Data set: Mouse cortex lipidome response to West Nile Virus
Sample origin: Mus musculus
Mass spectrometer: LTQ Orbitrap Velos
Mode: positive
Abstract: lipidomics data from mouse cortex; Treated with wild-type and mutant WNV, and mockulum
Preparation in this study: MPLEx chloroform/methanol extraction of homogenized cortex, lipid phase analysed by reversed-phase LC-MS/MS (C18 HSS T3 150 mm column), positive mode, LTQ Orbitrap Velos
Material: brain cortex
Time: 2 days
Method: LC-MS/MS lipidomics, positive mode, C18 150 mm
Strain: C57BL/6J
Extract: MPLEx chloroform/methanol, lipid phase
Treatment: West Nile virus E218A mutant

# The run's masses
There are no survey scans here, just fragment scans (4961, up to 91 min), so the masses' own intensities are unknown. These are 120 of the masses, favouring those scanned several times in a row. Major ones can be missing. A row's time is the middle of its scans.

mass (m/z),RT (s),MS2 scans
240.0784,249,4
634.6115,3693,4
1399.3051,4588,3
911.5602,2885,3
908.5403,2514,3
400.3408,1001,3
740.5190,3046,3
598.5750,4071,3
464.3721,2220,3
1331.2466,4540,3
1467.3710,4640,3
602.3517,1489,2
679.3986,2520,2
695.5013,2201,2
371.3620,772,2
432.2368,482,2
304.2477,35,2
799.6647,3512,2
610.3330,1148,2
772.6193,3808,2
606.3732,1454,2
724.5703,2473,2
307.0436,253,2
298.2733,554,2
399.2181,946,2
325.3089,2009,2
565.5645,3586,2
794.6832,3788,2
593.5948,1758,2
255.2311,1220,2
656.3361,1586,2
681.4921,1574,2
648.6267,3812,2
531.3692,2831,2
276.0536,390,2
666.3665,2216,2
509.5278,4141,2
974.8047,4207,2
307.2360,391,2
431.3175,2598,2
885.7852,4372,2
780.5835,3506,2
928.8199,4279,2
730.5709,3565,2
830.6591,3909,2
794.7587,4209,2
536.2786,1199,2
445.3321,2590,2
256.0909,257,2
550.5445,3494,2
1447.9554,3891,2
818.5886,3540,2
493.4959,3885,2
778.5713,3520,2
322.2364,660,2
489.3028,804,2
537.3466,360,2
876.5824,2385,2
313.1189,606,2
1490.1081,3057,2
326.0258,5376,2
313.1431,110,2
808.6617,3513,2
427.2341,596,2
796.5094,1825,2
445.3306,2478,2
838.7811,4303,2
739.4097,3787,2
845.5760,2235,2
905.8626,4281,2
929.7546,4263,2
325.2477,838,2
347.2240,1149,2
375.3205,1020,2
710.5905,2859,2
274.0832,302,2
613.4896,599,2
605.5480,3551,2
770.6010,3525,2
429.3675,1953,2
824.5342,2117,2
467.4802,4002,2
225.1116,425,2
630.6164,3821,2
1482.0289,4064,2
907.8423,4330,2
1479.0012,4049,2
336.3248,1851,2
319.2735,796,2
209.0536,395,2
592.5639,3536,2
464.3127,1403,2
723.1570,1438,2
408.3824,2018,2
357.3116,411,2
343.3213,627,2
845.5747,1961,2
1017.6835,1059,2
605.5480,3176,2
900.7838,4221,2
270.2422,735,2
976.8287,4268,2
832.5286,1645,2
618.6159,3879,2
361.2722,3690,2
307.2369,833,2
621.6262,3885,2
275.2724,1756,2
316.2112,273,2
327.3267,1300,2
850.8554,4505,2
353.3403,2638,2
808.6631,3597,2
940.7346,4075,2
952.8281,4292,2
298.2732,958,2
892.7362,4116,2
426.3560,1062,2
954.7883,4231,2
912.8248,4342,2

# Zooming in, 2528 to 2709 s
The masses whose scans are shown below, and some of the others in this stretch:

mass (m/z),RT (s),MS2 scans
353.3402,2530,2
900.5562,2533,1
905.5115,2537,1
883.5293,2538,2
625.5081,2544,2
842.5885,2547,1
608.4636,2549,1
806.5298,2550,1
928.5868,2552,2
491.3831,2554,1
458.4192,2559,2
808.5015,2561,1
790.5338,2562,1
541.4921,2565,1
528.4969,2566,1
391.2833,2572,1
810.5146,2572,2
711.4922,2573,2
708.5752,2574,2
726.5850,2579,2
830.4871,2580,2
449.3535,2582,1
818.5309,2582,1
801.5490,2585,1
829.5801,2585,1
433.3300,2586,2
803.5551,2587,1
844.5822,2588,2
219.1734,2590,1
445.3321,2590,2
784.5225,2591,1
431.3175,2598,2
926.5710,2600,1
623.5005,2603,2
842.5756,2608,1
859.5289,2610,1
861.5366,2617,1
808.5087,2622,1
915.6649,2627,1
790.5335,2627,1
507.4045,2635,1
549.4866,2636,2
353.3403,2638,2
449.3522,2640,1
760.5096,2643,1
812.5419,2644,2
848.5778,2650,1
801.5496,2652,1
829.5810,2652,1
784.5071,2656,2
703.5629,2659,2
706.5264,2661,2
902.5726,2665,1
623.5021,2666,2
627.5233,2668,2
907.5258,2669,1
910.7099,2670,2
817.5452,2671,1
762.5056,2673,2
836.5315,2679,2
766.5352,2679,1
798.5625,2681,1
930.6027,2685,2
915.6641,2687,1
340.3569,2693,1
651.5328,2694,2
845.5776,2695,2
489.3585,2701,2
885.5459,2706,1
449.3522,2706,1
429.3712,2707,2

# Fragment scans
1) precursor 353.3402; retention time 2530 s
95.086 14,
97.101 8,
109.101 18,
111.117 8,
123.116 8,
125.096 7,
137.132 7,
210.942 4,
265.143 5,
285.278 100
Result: C23H45O2+; most likely C23H44O2 as [M+H]+. No structure assigned.
Annotated peaks:
m/z 285.278 C18H37O2+ loss of C5H8
m/z 137.132 C10H17+
m/z 125.096 C8H13O+
m/z 123.116 C9H15+
m/z 111.117 C8H15+
m/z 109.101 C8H13+
m/z 97.101 C7H13+
m/z 95.086 C7H11+

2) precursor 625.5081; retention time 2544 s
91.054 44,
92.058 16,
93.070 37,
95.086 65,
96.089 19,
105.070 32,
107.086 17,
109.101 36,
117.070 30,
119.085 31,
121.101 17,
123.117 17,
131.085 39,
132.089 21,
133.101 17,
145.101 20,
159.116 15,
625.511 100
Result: Low-mass fragments fit 159.116 C12H15+, 145.101 C11H13+, 133.101 C10H13+, 131.085 C10H11+, 123.117 C9H15+, 121.101 C9H13+, 119.085 C9H11+, 117.070 C9H9+, 109.101 C8H13+, 107.086 C8H11+, 105.070 C8H9+, 95.086 C7H11+, 93.070 C7H9+, 91.054 C7H7+.

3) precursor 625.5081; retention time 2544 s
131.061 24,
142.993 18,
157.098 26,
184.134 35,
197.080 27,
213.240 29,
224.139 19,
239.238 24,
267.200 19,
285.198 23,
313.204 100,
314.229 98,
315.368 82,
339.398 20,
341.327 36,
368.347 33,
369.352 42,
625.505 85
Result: Best ion formula, uncertain: C41H67O4+. The selected precursor is its M+2 isotope peak.

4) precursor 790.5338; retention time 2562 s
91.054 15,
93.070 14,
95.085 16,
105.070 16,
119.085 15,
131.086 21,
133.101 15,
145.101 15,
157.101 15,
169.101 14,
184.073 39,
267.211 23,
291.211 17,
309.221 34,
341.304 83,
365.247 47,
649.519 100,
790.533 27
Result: Best ion formula, uncertain: C45H77NO8P+.
Annotated peaks:
m/z 790.533 precursor
m/z 649.519 C43H69O4+ loss of C2H8NO4P
m/z 341.304 C21H41O3+
m/z 309.221 C22H29O+
m/z 291.211 C22H27+
m/z 267.211 C20H27+
m/z 184.073 C5H15NO4P+
m/z 169.101 C13H13+
m/z 157.101 C12H13+
m/z 145.101 C11H13+
m/z 133.101 C10H13+
m/z 131.086 C10H11+
m/z 119.085 C9H11+
m/z 105.070 C8H9+
m/z 95.085 C7H11+
m/z 93.070 C7H9+
m/z 91.054 C7H7+

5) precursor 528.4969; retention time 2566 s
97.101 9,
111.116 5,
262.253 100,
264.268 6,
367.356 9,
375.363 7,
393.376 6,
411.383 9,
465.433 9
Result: Ranked ion formulas (unconfirmed): C32H66NO4+, score 0.73. If C32H66NO4+: assigned ions: 411.383 C26H51O3+, 367.356 C24H47O2+, 264.268 C18H34N+, 262.253 C18H32N+, 111.116 C8H15+, 97.101 C7H13+.

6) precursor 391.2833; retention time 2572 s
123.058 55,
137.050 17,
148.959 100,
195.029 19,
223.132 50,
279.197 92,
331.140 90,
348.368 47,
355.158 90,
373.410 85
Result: C24H39O4+; most likely C24H38O4 as [M+H]+. No structure assigned.

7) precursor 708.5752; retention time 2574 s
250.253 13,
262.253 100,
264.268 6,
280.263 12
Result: Probably HexCer 36:2;O2, C42H79NO8, as [M+H-H2O]+.
Annotated peaks:
m/z 280.263 C18H34NO+
m/z 264.268 C18H34N+
m/z 262.253 C18H32N+
m/z 250.253 C17H32N+

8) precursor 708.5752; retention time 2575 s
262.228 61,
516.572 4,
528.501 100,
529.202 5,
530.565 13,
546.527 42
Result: Best ion formula, uncertain: C42H78NO7+.
Annotated peaks:
m/z 546.527 C36H68NO2+ loss of C6H10O5
m/z 530.565 C37H72N+ loss of C5H6O7
m/z 262.228 C18H30O+•

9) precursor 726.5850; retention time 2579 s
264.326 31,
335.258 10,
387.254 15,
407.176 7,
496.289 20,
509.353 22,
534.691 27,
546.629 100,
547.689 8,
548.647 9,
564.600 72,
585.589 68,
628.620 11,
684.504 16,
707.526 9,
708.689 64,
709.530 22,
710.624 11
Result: Ion formula C42H80NO8+; adduct and structure open. This scan alone may not settle the call. Much of the strong signal is not assigned to this ion.

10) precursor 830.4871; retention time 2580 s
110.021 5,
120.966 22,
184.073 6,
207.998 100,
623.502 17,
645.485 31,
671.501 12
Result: C44H74NNaO10P+; most likely C44H74NO10P as [M+Na]+. No structure assigned. Likely class: Glycerophospholipids.
Annotated peaks:
m/z 207.998 C3H8NNaO6P+
m/z 110.021 C3H5NNaO2+

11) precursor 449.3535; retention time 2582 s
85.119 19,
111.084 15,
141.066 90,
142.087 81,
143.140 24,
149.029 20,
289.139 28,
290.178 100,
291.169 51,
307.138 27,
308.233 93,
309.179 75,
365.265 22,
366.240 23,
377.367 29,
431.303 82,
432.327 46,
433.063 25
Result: Losses from the precursor: NH3 to 432.327. Low-mass fragments fit 142.087 C7H12NO2+, 141.066 C6H9N2O2+.

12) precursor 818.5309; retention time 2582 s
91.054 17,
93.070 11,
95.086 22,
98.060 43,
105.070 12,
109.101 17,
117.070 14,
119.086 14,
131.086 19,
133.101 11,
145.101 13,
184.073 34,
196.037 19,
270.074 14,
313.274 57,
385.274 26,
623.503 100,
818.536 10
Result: Low-mass fragments fit 145.101 C11H13+, 133.101 C10H13+, 131.086 C10H11+, 119.086 C9H11+, 117.070 C9H9+, 109.101 C8H13+, 105.070 C8H9+, 98.060 C5H8NO+, 95.086 C7H11+, 93.070 C7H9+, 91.054 C7H7+.

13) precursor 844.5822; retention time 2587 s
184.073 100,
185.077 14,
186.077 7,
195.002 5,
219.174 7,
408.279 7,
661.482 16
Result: Best ion formula, uncertain: C49H83NO8P+.
Annotated peaks:
m/z 219.174 C15H23O+
m/z 184.073 C5H15NO4P+

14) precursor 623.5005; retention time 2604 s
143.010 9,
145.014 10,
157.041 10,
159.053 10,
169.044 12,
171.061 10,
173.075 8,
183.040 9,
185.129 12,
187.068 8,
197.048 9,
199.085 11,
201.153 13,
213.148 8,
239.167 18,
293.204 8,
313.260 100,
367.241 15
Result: Ion formula C41H67O4+; adduct and structure open. This scan alone may not settle the call. Much of the strong signal is not assigned to this ion.

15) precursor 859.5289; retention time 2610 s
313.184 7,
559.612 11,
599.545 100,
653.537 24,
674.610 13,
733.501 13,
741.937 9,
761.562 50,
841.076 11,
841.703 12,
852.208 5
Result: Best ion formula, uncertain: C45H80O13P+. This scan alone may not settle the call.

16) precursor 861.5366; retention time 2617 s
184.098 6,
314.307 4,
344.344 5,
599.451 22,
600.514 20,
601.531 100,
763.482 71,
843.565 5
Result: A weak lead: PI 36:4, C45H79O13P, [M+H]+. The selected precursor is its M+2 isotope peak.

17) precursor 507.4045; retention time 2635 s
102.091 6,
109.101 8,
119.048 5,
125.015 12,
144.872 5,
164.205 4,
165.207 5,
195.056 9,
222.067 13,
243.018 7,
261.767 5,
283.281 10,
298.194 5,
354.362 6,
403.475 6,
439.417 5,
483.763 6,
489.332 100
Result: Low-mass fragments fit 109.101 C8H13+, 102.091 C5H12NO+.

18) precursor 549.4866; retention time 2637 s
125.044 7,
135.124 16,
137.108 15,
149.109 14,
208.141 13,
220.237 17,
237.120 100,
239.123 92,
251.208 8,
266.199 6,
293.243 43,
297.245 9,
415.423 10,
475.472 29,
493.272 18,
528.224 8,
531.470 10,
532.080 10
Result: Ion formula C35H65O4+; adduct and structure open. This scan alone may not settle the call.

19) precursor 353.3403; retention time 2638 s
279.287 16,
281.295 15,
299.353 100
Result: Best ion formula, uncertain: C23H45O2+. This scan alone may not settle the call. Much of the strong signal is not assigned to this ion.

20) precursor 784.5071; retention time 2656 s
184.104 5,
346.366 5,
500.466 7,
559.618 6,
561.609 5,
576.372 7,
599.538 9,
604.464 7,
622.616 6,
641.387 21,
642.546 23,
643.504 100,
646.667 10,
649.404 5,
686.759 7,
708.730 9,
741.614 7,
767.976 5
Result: A weak lead: PS 34:1, C40H76NO10P, [M+Na]+.
Annotated peaks:
m/z 642.546 C39H73NNaO4+ loss of CH3O6P
m/z 599.538 C38H72NaO3+ loss of C2H4NO7P
m/z 500.466 C30H62NO4+

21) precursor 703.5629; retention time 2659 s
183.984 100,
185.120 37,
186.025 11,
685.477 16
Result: Best ion formula, uncertain: C39H78N2O6P+. The selected precursor is its M+2 isotope peak.

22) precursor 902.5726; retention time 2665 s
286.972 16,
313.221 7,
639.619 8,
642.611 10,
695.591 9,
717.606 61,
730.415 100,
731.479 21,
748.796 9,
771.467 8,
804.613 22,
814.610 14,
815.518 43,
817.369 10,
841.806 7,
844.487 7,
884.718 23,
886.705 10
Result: Ion formula C47H85NO13P+; adduct and structure open. This ion alone may not settle the call.

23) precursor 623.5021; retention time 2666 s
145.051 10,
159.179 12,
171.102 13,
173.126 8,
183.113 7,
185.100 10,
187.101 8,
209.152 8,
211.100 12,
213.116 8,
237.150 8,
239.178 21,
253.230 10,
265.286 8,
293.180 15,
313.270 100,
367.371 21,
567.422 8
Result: Ion formula C41H67O4+; adduct and structure open. This scan alone may not settle the call. Much of the strong signal is not assigned to this ion.

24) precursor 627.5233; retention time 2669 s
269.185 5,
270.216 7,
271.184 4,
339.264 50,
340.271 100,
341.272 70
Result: Best ion formula, uncertain: C41H69O4+. The selected precursor is its M+2 isotope peak.

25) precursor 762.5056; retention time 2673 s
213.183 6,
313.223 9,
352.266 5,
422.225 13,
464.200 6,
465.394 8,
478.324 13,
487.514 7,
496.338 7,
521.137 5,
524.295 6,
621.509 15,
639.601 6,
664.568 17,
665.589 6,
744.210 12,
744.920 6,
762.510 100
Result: Ion formula C43H73NO8P+; adduct and structure open. This scan alone may not settle the call.

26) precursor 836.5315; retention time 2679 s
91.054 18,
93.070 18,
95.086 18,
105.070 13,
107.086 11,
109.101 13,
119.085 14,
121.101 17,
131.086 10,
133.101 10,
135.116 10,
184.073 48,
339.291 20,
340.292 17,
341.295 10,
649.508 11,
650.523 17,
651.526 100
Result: Low-mass fragments fit 135.116 C10H15+, 133.101 C10H13+, 131.086 C10H11+, 121.101 C9H13+, 119.085 C9H11+, 109.101 C8H13+, 107.086 C8H11+, 105.070 C8H9+, 95.086 C7H11+, 93.070 C7H9+, 91.054 C7H7+.

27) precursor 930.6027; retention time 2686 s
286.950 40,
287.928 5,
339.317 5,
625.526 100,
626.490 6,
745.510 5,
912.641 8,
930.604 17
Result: Best ion formula, uncertain: C49H89NO13P+. This scan alone may not settle the call.
Annotated peaks:
m/z 930.604 precursor
m/z 626.490 C36H69NO5P+

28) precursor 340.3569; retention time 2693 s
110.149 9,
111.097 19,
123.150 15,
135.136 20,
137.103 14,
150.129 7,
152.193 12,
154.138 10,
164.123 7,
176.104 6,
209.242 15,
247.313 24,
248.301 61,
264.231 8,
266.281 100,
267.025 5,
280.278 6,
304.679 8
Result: Best ion formula, uncertain: C22H46NO+. This scan alone may not settle the call.

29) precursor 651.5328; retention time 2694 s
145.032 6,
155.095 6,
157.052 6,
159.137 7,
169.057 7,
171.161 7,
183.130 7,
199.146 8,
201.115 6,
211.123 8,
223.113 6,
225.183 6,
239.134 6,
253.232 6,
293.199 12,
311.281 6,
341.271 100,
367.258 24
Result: Ion formula C43H71O4+; adduct and structure open. This scan alone may not settle the call.

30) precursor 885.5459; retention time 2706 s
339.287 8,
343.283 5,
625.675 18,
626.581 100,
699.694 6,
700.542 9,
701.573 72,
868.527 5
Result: C47H82O13P+; most likely C47H81O13P as [M+H]+. No structure assigned. This scan alone may not settle the call.
Annotated peaks:
m/z 701.573 C44H77O6+ loss of C3H5O7P
m/z 343.283 C20H39O4+

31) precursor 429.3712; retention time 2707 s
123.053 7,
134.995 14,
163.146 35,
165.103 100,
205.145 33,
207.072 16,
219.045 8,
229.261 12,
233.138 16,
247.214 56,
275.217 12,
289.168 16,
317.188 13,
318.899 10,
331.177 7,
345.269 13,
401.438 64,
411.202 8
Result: Best ion formula, uncertain: C29H49O2+. This scan alone may not settle the call. Much of the strong signal is not assigned to this ion.

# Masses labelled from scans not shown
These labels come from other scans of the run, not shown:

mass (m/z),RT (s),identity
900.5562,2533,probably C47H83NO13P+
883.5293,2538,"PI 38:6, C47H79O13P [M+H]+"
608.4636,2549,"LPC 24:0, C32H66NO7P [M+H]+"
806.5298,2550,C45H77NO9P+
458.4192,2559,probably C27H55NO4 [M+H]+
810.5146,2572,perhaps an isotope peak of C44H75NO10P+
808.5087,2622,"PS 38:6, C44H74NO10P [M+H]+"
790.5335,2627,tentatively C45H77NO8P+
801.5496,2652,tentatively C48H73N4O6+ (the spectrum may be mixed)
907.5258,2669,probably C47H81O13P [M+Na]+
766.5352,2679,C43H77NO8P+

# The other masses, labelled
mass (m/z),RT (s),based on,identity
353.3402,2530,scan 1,probably C23H44O2 [M+H]+
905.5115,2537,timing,probably [M+Na]+ of the molecule that gives 883.5293 (PI 38:6)
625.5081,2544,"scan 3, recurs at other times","perhaps an isotope peak of C41H67O4+ (perhaps background, or a peak's tail)"
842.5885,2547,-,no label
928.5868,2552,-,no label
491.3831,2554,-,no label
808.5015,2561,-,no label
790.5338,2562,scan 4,tentatively C45H77NO8P+
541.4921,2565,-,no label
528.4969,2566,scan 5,no label
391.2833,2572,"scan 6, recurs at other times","probably C24H38O4 [M+H]+ (perhaps background, or a peak's tail)"
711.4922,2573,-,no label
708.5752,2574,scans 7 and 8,"likely HexCer 36:2;O2, C42H79NO8 [M+H-H2O]+"
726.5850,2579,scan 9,probably C42H80NO8+ (the spectrum may be mixed)
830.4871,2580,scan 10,probably C44H74NO10P [M+Na]+
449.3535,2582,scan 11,no label
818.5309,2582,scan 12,no label
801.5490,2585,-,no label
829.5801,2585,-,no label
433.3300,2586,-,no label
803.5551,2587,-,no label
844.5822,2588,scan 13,tentatively C49H83NO8P+
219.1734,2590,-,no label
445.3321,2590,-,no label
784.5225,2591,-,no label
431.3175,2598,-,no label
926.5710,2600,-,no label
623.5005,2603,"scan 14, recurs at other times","probably C41H67O4+ (the spectrum may be mixed) (perhaps background, or a peak's tail)"
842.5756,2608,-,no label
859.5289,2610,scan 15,tentatively C45H80O13P+
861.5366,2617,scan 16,perhaps an isotope peak of C45H80O13P+
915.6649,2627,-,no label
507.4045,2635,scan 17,no label
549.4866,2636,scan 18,probably C35H65O4+
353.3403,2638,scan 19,tentatively C23H45O2+ (the spectrum may be mixed)
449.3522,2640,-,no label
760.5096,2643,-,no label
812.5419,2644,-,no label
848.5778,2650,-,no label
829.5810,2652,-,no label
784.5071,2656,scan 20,"tentatively PS 34:1, C40H76NO10P [M+Na]+"
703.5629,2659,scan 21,perhaps an isotope peak of C39H78N2O6P+
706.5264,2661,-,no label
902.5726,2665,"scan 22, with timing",probably [M+NH4]+ of the molecule that gives 907.5258 (C47H81O13P)
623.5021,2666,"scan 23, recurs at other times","probably C41H67O4+ (the spectrum may be mixed) (perhaps background, or a peak's tail)"
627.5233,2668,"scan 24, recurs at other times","perhaps an isotope peak of C41H69O4+ (perhaps background, or a peak's tail)"
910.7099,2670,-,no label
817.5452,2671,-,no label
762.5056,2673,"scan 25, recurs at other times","probably C43H73NO8P+ (perhaps background, or a peak's tail)"
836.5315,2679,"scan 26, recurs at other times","no label (perhaps background, or a peak's tail)"
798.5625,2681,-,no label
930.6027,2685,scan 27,tentatively C49H89NO13P+
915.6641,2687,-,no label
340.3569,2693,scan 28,tentatively C22H46NO+
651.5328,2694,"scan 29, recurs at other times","probably C43H71O4+ (perhaps background, or a peak's tail)"
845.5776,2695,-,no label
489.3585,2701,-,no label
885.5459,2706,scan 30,probably C47H81O13P [M+H]+
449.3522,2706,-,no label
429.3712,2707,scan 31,tentatively C29H49O2+ (the spectrum may be mixed)

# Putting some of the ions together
- At 2538 s, 2 masses probably come from one molecule, PI 38:6 (C47H79O13P): 883.5293 [M+H]+ and 905.5115 [M+Na]+.
- At 2669 s, 2 masses probably come from one molecule, C47H81O13P: 907.5258 [M+Na]+ and 902.5726 [M+NH4]+.